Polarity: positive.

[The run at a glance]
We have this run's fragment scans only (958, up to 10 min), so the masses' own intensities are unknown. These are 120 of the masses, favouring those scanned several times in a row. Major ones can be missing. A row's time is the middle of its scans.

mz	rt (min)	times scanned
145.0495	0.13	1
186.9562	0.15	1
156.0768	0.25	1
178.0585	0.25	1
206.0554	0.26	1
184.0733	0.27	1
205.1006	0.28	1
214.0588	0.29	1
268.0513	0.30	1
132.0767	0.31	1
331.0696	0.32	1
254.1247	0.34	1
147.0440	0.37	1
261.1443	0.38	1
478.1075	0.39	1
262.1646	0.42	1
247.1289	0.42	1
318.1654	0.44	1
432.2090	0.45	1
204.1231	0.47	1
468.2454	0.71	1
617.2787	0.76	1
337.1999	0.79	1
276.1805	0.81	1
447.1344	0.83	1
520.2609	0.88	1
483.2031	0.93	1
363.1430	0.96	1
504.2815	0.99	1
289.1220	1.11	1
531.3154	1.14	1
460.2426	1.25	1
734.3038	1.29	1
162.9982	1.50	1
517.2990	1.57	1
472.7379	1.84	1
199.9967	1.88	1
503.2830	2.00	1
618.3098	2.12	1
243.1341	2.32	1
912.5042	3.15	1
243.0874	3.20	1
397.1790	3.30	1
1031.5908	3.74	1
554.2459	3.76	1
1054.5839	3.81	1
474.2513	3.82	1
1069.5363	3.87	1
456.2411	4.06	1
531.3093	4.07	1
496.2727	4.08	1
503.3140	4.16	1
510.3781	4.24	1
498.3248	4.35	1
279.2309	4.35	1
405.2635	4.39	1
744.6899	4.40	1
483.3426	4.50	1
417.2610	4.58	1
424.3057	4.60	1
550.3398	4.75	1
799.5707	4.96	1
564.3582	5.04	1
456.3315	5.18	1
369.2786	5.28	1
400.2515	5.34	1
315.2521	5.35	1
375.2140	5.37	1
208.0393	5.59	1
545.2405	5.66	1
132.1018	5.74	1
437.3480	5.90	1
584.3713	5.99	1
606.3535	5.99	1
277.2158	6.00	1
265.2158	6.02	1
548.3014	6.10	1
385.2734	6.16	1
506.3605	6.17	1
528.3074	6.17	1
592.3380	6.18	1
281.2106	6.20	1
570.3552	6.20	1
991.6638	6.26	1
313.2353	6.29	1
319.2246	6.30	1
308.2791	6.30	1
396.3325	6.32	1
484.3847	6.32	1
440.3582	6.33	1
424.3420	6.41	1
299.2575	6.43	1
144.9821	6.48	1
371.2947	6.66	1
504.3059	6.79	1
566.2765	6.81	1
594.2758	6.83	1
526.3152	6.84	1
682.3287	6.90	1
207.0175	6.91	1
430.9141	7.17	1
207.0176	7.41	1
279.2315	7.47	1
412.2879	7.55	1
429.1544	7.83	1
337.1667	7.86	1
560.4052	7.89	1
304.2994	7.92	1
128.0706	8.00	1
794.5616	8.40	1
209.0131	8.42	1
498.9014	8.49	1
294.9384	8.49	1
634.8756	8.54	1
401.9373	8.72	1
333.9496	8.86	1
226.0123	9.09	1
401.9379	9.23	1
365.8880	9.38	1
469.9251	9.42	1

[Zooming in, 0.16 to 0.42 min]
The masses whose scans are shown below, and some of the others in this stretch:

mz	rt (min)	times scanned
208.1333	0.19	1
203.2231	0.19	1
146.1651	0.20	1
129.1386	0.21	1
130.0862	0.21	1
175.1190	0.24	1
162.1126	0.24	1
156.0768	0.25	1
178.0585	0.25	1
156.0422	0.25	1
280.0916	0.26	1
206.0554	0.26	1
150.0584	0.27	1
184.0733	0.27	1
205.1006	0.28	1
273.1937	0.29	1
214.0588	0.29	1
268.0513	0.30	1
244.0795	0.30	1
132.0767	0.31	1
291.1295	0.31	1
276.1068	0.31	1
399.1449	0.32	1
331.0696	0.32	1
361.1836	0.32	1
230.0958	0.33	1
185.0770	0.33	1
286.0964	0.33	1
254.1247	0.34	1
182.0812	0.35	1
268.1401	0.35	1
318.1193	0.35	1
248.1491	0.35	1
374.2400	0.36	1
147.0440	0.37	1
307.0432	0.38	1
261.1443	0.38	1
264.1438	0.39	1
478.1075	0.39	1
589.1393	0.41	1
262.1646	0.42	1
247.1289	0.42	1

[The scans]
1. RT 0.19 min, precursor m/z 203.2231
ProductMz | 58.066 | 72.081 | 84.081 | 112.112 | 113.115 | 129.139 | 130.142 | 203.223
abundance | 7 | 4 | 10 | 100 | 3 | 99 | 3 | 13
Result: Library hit: Spermine; C10H26N4; [M+H]+; NCCCNCCCCNCCCN.
Peak formulas, by exact mass: 203.223: C10H27N4+ precursor | 129.139: C7H17N2+ (loss of C3H10N2) | 84.081: C5H10N+ | 72.081: C4H10N+ | 58.066: C3H8N+

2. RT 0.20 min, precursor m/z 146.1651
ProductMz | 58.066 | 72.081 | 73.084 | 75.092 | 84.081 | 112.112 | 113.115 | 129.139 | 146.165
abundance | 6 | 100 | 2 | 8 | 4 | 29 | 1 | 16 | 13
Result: Neutral formula C7H19N3 ([M+H]+); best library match spermidine, SMILES NCCCCNCCCN.
Peak formulas, by exact mass: 146.165: C7H20N3+ precursor | 129.139: C7H17N2+ (loss of NH3) | 75.092: C3H11N2+ (loss of C4H9N) | 72.081: C4H10N+ (loss of C3H10N2) | 58.066: C3H8N+ (loss of C4H12N2)

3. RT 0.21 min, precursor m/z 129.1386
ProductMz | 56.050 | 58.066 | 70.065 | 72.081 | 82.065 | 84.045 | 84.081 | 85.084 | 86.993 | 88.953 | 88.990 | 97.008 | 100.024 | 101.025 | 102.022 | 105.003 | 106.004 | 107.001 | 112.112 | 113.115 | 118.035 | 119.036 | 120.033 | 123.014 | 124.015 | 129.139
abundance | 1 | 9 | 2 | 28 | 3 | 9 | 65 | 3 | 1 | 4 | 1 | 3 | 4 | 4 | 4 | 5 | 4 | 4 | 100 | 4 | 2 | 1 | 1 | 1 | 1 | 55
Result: Comes out with scan 2, and the two masses fit one molecule, C7H19N3, as [M+H]+ there and [M+H-NH3]+ here. That would make the ion C7H17N2+.
Peak formulas, by exact mass: 129.139: C7H17N2+ precursor | 112.112: C7H14N+ (loss of NH3) | 84.081: C5H10N+ (loss of C2H7N) | 72.081: C4H10N+ (loss of C3H7N) | 58.066: C3H8N+ (loss of C4H9N)

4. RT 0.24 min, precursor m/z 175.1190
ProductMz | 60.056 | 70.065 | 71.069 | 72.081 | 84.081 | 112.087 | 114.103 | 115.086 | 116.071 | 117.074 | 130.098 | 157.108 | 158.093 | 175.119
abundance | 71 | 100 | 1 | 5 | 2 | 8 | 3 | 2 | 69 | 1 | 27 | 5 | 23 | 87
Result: Neutral formula C6H14N4O2 ([M+H]+); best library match Arginine, SMILES N=C(N)NCCCC(N)C(=O)O.
Peak formulas, by exact mass: 175.119: C6H15N4O2+ precursor | 158.093: C6H12N3O2+ (loss of NH3) | 157.108: C6H13N4O+ (loss of H2O) | 130.098: C5H12N3O+ (loss of CH3NO) | 116.071: C5H10NO2+ (loss of CH5N3) | 115.086: C5H11N2O+ (loss of CH4N2O) | 114.103: C5H12N3+ (loss of CH3NO2) | 112.087: C5H10N3+ (loss of CH5NO2) | 72.081: C4H10N+ | 70.065: C4H8N+

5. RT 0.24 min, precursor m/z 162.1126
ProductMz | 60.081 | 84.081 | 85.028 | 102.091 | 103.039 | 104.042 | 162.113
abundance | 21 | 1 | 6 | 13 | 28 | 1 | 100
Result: Ion formula C7H16NO3+; adduct and structure open. (p = 1.00).
Peak formulas, by exact mass: 162.113: C7H16NO3+ precursor | 103.039: C4H7O3+ (loss of C3H9N) | 102.091: C5H12NO+ (loss of C2H4O2) | 85.028: C4H5O2+ | 60.081: C3H10N+

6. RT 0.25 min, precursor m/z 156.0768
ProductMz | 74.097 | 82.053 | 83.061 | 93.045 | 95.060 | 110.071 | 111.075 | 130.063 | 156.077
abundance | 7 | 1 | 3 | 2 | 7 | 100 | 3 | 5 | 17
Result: Putatively histidine (C6H9N3O2, [M+H]+): NC(Cc1cnc[nH]1)C(=O)O. (Organic acids and derivatives > Carboxylic acids and derivatives).
Peak formulas, by exact mass: 156.077: C6H10N3O2+ precursor | 110.071: C5H8N3+ histidine immonium | 95.060: C5H7N2+ (loss of CH3NO2) | 93.045: C5H5N2+ (loss of CH5NO2) | 83.061: C4H7N2+ (loss of C2H3NO2)

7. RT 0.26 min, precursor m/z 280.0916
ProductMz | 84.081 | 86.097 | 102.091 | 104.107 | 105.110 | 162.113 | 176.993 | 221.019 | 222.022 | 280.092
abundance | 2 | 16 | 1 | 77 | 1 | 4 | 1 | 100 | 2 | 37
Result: C8H20NO6P, seen as [M+Na]+; assigned to Glycero-3-phosphocholine, C[N+](C)(C)CCOP(=O)([O-])OCC(O)CO. (p = 0.98). Likely class: Glycerophospholipids.
Chance of each structure for C8H20NO6P [M+Na]+: Glycero-3-phosphocholine, C[N+](C)(C)CCOP(=O)([O-])OCC(O)CO 98% | something else 2%
Peak formulas, by exact mass: 280.092: C8H20NNaO6P+ precursor | 221.019: C5H11NaO6P+ (loss of C3H9N) | 104.107: C5H14NO+ choline | 86.097: C5H12N+

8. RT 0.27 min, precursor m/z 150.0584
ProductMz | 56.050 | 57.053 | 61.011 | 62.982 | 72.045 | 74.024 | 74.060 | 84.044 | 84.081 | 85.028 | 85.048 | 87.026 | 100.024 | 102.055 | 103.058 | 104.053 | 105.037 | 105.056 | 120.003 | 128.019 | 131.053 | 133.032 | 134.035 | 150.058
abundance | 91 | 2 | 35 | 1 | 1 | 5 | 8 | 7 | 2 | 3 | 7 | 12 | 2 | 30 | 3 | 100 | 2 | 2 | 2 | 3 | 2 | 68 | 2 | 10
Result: Neutral formula C5H11NO2S ([M+H]+); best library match Methionine, SMILES OC(=O)C(N)CCSC. (Organic acids and derivatives > Carboxylic acids and derivatives).
Peak formulas, by exact mass: 150.058: C5H12NO2S+ precursor | 133.032: C5H9O2S+ (loss of NH3) | 105.037: C4H9OS+ (loss of CH3NO) | 104.053: C4H10NS+ (loss of CH2O2) | 102.055: C4H8NO2+ (loss of CH4S) | 87.026: C4H7S+ (loss of CH5NO2) | 85.028: C4H5O2+ | 84.044: C4H6NO+ | 74.060: C3H8NO+ (loss of C2H4OS) | 74.024: C2H4NO2+ (loss of C3H8S) | 61.011: C2H5S+ (loss of C3H7NO2) | 56.050: C3H6N+ (loss of C2H6O2S)

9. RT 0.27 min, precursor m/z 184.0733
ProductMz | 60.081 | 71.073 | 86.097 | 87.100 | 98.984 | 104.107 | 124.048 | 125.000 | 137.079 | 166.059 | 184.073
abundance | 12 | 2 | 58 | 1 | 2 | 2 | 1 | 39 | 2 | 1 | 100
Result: [M]+ of Phosphocholine (C5H15NO4P); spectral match. C[N+](C)(C)CCOP(=O)(O)O No standard was run, so an isomer is possible. (Organic nitrogen compounds > Organonitrogen compounds).
Peak formulas, by exact mass: 184.073: C5H15NO4P+ precursor | 125.000: C2H6O4P+ (loss of C3H9N) | 104.107: C5H14NO+ choline | 98.984: H4O4P+ (loss of C5H11N) | 86.097: C5H12N+ (loss of H3PO4) | 60.081: C3H10N+ protonated trimethylamine

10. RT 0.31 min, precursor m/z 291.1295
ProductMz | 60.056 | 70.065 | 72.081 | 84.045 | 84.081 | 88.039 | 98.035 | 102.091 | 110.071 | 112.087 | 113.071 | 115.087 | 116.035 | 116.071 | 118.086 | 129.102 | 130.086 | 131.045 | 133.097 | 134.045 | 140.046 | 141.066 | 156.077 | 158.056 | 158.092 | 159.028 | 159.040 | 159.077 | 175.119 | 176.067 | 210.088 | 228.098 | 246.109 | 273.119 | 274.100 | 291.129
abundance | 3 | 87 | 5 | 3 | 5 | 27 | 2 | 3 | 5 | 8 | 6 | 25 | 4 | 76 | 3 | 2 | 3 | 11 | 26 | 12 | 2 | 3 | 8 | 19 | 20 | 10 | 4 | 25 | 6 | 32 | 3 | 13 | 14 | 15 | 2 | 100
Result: Putatively Argininosuccinic acid (C10H18N4O6, [M+H]+): N=C(NCCCC(N)C(=O)O)NC(CC(=O)O)C(=O)O. Compound class: Organic acids and derivatives / Carboxylic acids and derivatives.
Peak formulas, by exact mass: 291.129: C10H19N4O6+ precursor | 273.119: C10H17N4O5+ (loss of H2O) | 246.109: C9H16N3O5+ (loss of CH3NO) | 228.098: C9H14N3O4+ (loss of CH5NO2) | 210.088: C9H12N3O3+ | 176.067: C5H10N3O4+ | 159.077: C6H11N2O3+ | 158.056: C5H8N3O3+ | 141.066: C6H9N2O2+ | 134.045: C4H8NO4+ | 133.097: C5H13N2O2+ | 131.045: C4H7N2O3+ | 116.071: C5H10NO2+ | 115.087: C5H11N2O+ | 113.071: C5H9N2O+ | 112.087: C5H10N3+ | 98.035: C3H4N3O+ | 88.039: C3H6NO2+ | 72.081: C4H10N+ | 70.065: C4H8N+

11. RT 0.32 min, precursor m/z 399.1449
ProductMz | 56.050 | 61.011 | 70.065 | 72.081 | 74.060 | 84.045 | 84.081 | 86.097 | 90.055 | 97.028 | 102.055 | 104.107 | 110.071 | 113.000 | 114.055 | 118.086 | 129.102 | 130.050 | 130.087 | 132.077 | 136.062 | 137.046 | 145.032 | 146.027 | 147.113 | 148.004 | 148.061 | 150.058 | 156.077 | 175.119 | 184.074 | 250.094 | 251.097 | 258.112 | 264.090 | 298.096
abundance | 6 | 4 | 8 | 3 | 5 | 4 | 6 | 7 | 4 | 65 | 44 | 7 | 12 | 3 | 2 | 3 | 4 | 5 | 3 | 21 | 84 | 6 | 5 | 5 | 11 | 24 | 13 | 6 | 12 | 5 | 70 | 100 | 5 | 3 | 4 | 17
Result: Formula C15H22N6O5S, ion [M+H]+. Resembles S-adenosyl-L-methionine (C[S+](CCC(N)C(=O)[O-])CC1OC(n2cnc3c(N)ncnc32)C(O)C1O) but not peak for peak; possibly an isomer. (Nucleosides, nucleotides, and analogues / 5-deoxyribonucleosides).
Peak formulas, by exact mass: 298.096: C11H16N5O3S+ | 264.090: C10H18NO5S+ | 250.094: C10H12N5O3+ | 145.032: C6H9O2S+ | 136.062: C5H6N5+ | 102.055: C4H8NO2+ | 97.028: C5H5O2+ | 84.045: C4H6NO+ | 74.060: C3H8NO+ | 61.011: C2H5S+ | 56.050: C3H6N+

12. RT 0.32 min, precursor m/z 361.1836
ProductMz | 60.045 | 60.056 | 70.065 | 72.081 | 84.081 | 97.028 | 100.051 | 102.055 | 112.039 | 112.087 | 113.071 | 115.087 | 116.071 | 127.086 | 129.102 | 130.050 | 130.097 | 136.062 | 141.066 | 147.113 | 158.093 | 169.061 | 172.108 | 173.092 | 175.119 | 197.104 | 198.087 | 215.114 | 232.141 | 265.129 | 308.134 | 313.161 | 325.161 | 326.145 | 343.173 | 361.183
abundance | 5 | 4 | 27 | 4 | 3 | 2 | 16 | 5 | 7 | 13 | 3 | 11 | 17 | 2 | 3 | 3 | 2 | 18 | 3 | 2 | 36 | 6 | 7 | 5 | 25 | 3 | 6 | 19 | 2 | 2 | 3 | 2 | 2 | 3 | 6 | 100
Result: Likely formula C13H24N6O6 ([M+H]+, ion C13H25N6O6+). (p = 0.93). Likely class: Polypeptides.
Peak formulas, by exact mass: 361.183: C13H25N6O6+ precursor | 343.173: C13H23N6O5+ (loss of H2O) | 326.145: C13H20N5O5+ (loss of H2O + NH3) | 325.161: C13H21N6O4+ (loss of 2 H2O) | 313.161: C12H21N6O4+ (loss of CH4O2) | 308.134: C13H18N5O4+ (loss of 2 H2O + NH3) | 265.129: C12H17N4O3+ | 232.141: C8H18N5O3+ | 215.114: C8H15N4O3+ | 198.087: C8H12N3O3+ | 197.104: C8H13N4O2+ | 175.119: C6H15N4O2+ | 173.092: C7H13N2O3+ | 172.108: C7H14N3O2+ | 169.061: C7H9N2O3+ | 158.093: C6H12N3O2+ | 147.113: C6H15N2O2+ | 141.066: C6H9N2O2+ | 136.062: C5H6N5+ | 130.097: C5H12N3O+ | 130.050: C5H8NO3+ | 129.102: C6H13N2O+ | 127.086: C6H11N2O+ | 116.071: C5H10NO2+ | 115.087: C5H11N2O+ | 113.071: C5H9N2O+ | 112.087: C5H10N3+ | 112.039: C5H6NO2+ | 100.051: C3H6N3O+ | 97.028: C5H5O2+ | 84.081: C5H10N+ | 72.081: C4H10N+ | 70.065: C4H8N+ | 60.045: C2H6NO+

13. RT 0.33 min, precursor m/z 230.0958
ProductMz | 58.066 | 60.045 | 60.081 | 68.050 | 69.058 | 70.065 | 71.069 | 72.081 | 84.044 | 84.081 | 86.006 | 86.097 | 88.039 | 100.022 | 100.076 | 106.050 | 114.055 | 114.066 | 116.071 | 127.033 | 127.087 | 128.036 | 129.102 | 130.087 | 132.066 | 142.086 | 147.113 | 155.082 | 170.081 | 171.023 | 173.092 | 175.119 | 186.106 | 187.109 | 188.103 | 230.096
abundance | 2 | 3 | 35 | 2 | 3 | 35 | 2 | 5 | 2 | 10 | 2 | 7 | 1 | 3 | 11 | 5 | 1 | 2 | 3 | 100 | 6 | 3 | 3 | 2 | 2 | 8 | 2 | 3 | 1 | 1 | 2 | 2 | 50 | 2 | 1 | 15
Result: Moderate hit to Ergothioneine, C[N+](C)(C)C(Cc1c[nH]c(=S)[nH]1)C(=O)[O-]; C9H15N3O2S as [M+H]+. The formula is firmer than the structure. Compound class: Organic acids and derivatives / Carboxylic acids and derivatives.
Peak formulas, by exact mass: 230.096: C9H16N3O2S+ precursor | 186.106: C8H16N3S+ (loss of CO2) | 171.023: C6H7N2O2S+ (loss of C3H9N) | 127.033: C5H7N2S+ | 100.022: C4H6NS+ | 86.006: C3H4NS+ | 68.050: C4H6N+ | 60.081: C3H10N+

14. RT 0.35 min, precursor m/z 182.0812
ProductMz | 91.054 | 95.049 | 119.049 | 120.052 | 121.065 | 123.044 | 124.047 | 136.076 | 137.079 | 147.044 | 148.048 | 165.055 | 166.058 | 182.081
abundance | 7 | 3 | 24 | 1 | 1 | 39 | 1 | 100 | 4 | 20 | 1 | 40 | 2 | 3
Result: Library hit: Tyrosine; C9H11NO3; [M+H]+; NC(Cc1ccc(O)cc1)C(=O)O. Belongs to Carboxylic acids and derivatives.
Peak formulas, by exact mass: 182.081: C9H12NO3+ precursor | 165.055: C9H9O3+ (loss of NH3) | 147.044: C9H7O2+ (loss of H2O + NH3) | 136.076: C8H10NO+ (loss of CH2O2) | 123.044: C7H7O2+ (loss of C2H5NO) | 121.065: C8H9O+ (loss of CH3NO2) | 119.049: C8H7O+ (loss of CH5NO2) | 95.049: C6H7O+ (loss of C3H5NO2) | 91.054: C7H7+ (loss of C2H5NO3)

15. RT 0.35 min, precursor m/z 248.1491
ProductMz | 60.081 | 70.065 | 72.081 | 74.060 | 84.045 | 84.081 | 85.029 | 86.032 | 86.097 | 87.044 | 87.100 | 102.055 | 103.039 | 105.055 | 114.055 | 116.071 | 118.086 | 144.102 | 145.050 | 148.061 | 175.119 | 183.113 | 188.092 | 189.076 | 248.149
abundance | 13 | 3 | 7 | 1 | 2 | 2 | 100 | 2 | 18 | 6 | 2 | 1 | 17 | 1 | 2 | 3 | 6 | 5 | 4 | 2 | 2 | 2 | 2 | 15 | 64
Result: [M+H]+ of CAR 4:0;O, C11H21NO5 (rule-based lipid annotation). Only the carbons, unsaturation and extra oxygens of the chain are known.
Peak formulas, by exact mass: 248.149: C11H22NO5+ precursor | 189.076: C8H13O5+ (loss of C3H9N) | 145.050: C6H9O4+ | 144.102: C7H14NO2+ | 118.086: C5H12NO2+ | 103.039: C4H7O3+ | 87.044: C4H7O2+ | 86.097: C5H12N+ | 85.029: C4H5O2+ | 72.081: C4H10N+ | 60.081: C3H10N+

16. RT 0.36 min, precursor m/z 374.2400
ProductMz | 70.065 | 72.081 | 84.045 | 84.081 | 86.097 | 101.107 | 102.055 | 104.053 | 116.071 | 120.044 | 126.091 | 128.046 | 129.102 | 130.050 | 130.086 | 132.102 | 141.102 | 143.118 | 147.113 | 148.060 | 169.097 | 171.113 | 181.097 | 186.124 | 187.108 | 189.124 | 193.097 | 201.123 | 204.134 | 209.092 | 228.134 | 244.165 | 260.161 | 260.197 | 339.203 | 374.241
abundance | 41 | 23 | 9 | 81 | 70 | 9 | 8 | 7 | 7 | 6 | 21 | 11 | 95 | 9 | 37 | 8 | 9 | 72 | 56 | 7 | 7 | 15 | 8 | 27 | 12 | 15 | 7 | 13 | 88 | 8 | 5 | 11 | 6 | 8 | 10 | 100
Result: Likely formula C16H31N5O5 ([M+H]+, ion C16H32N5O5+). (p = 0.97). Likely class: Polypeptides.
Chance of each structure for C16H31N5O5 [M+H]+: CC(C)CC(NC(=O)CN)C(=O)NCC(=O)NC(CCCCN)C(=O)O (in silico) 19% | something else 81%
Peak formulas, by exact mass: 374.241: C16H32N5O5+ precursor | 339.203: C16H27N4O4+ (loss of H2O + NH3) | 260.197: C12H26N3O3+ | 260.161: C11H22N3O4+ | 244.165: C11H22N3O3+ | 228.134: C10H18N3O3+ | 204.134: C8H18N3O3+ | 201.123: C9H17N2O3+ | 193.097: C10H13N2O2+ | 189.124: C8H17N2O3+ | 187.108: C8H15N2O3+ | 186.124: C8H16N3O2+ | 181.097: C9H13N2O2+ | 171.113: C8H15N2O2+ | 169.097: C8H13N2O2+ | 148.060: C5H10NO4+ | 147.113: C6H15N2O2+ | 143.118: C7H15N2O+ | 141.102: C7H13N2O+ | 132.102: C6H14NO2+ | 130.086: C6H12NO2+ | 130.050: C5H8NO3+ | 129.102: C6H13N2O+ | 128.046: C4H6N3O2+ | 126.091: C7H12NO+ | 120.044: C7H6NO+ | 116.071: C5H10NO2+ | 102.055: C4H8NO2+ | 101.107: C5H13N2+ | 86.097: C5H12N+ | 84.081: C5H10N+ | 84.045: C4H6NO+ | 72.081: C4H10N+ | 70.065: C4H8N+

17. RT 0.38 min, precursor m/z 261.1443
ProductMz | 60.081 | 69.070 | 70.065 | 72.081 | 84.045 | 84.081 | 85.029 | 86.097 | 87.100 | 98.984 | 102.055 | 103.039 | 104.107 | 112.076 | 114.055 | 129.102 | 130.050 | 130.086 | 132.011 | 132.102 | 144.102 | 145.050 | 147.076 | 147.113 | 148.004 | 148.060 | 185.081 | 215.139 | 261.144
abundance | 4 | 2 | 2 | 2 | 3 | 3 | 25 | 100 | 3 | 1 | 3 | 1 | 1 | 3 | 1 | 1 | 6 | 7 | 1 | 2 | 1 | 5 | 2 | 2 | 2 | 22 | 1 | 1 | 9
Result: C11H20N2O5, seen as [M+H]+. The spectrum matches Leu-Glu, CC(C)CC(N)C(=O)NC(CCC(=O)O)C(=O)O (MSI level 2). No standard was run, so an isomer is possible. (Organic acids and derivatives > Carboxylic acids and derivatives).
Peak formulas, by exact mass: 261.144: C11H21N2O5+ precursor | 215.139: C10H19N2O3+ (loss of CH2O2) | 148.060: C5H10NO4+ | 147.113: C6H15N2O2+ | 147.076: C5H11N2O3+ | 130.086: C6H12NO2+ | 130.050: C5H8NO3+ | 129.102: C6H13N2O+ | 102.055: C4H8NO2+ | 86.097: C5H12N+ | 85.029: C4H5O2+ | 84.081: C5H10N+ | 84.045: C4H6NO+ | 72.081: C4H10N+ | 70.065: C4H8N+ | 69.070: C5H9+

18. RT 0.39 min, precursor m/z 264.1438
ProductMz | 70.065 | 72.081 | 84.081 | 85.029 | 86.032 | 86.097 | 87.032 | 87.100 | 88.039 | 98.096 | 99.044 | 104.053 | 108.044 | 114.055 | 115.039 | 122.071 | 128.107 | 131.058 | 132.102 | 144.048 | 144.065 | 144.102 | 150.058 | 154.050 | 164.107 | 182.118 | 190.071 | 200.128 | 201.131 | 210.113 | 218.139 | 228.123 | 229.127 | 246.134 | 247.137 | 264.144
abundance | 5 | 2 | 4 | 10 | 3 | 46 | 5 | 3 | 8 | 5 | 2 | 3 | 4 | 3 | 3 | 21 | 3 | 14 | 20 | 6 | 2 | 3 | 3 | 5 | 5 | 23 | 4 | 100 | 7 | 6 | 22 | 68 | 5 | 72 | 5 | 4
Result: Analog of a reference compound (CC(C)(C)C(N)C(=O)OCC(=O)C(O)C(O)C(O)CO); mass difference -30.0106, -CH2O. So [M+H]+ of C11H21NO6. The formula is firmer than the structure.
Peak formulas, by exact mass: 264.144: C11H22NO6+ precursor | 246.134: C11H20NO5+ (loss of H2O) | 228.123: C11H18NO4+ (loss of 2 H2O) | 218.139: C10H20NO4+ (loss of CH2O2) | 210.113: C11H16NO3+ (loss of 3 H2O) | 200.128: C10H18NO3+ (loss of CH2O2 + H2O) | 182.118: C10H16NO2+ | 164.107: C10H14NO+ | 144.102: C7H14NO2+ | 132.102: C6H14NO2+ | 128.107: C7H14NO+ | 98.096: C6H12N+ | 86.097: C5H12N+ | 85.029: C4H5O2+ | 84.081: C5H10N+

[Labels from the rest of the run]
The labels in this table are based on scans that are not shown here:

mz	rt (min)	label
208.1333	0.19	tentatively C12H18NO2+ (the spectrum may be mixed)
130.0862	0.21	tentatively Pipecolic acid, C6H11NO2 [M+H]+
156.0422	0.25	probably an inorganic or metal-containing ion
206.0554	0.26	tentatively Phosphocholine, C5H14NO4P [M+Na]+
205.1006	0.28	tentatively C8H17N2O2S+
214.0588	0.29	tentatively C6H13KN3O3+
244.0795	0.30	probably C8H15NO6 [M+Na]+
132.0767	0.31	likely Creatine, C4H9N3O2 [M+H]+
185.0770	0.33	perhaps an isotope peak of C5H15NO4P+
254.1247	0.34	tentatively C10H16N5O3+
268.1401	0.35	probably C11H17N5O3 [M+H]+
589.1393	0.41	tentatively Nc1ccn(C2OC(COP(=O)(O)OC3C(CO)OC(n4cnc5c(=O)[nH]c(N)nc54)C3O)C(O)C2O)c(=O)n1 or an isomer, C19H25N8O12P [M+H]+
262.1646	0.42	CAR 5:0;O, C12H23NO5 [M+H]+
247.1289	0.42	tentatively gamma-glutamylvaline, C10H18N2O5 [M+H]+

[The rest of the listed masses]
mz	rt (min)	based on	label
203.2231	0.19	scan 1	putatively Spermine, C10H26N4 [M+H]+
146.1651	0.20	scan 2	putatively spermidine, C7H19N3 [M+H]+
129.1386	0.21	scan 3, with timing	probably [M+H-NH3]+ of the molecule that gives 146.1651 (putatively spermidine)
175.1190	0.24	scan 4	putatively Arginine, C6H14N4O2 [M+H]+
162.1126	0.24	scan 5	C7H16NO3+
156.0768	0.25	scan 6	putatively histidine, C6H9N3O2 [M+H]+
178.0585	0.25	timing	probably [M+Na]+ of the molecule that gives 156.0768 (putatively histidine)
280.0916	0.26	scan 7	Glycero-3-phosphocholine, C8H20NO6P [M+Na]+
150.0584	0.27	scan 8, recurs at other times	putatively Methionine, C5H11NO2S [M+H]+ (perhaps background, or a peak's tail)
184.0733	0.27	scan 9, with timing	putatively Phosphocholine, C5H15NO4P [M]+, though it may just be [M+H]+ of the molecule that gives 206.0554 (tentatively Phosphocholine)
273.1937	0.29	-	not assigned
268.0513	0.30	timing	probably [M+K]+ of the molecule that gives 230.0958 (tentatively Ergothioneine or an isomer)
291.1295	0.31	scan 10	putatively Argininosuccinic acid, C10H18N4O6 [M+H]+
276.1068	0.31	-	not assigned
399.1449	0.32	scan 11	tentatively S-adenosyl-L-methionine or an isomer, C15H22N6O5S [M+H]+
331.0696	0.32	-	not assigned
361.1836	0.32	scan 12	probably C13H24N6O6 [M+H]+
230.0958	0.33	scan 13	tentatively Ergothioneine or an isomer, C9H15N3O2S [M+H]+
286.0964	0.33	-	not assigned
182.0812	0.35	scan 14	putatively Tyrosine, C9H11NO3 [M+H]+
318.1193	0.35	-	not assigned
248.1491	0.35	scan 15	CAR 4:0;O, C11H21NO5 [M+H]+
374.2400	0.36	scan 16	probably C16H31N5O5 [M+H]+
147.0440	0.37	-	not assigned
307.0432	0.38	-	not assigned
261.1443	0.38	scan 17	putatively Leu-Glu or an isomer, C11H20N2O5 [M+H]+
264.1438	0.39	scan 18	probably C11H21NO6 [M+H]+
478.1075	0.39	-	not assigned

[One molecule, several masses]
- At 0.20 min, 2 masses probably come from one molecule, putatively spermidine (C7H19N3): 146.1651 [M+H]+ and 129.1386 [M+H-NH3]+.
- At 0.25 min, 2 masses probably come from one molecule, putatively histidine (C6H9N3O2): 156.0768 [M+H]+ and 178.0585 [M+Na]+.
- At 0.33 min, 2 masses probably come from one molecule, tentatively Ergothioneine or an isomer (C9H15N3O2S): 230.0958 [M+H]+ and 268.0513 [M+K]+.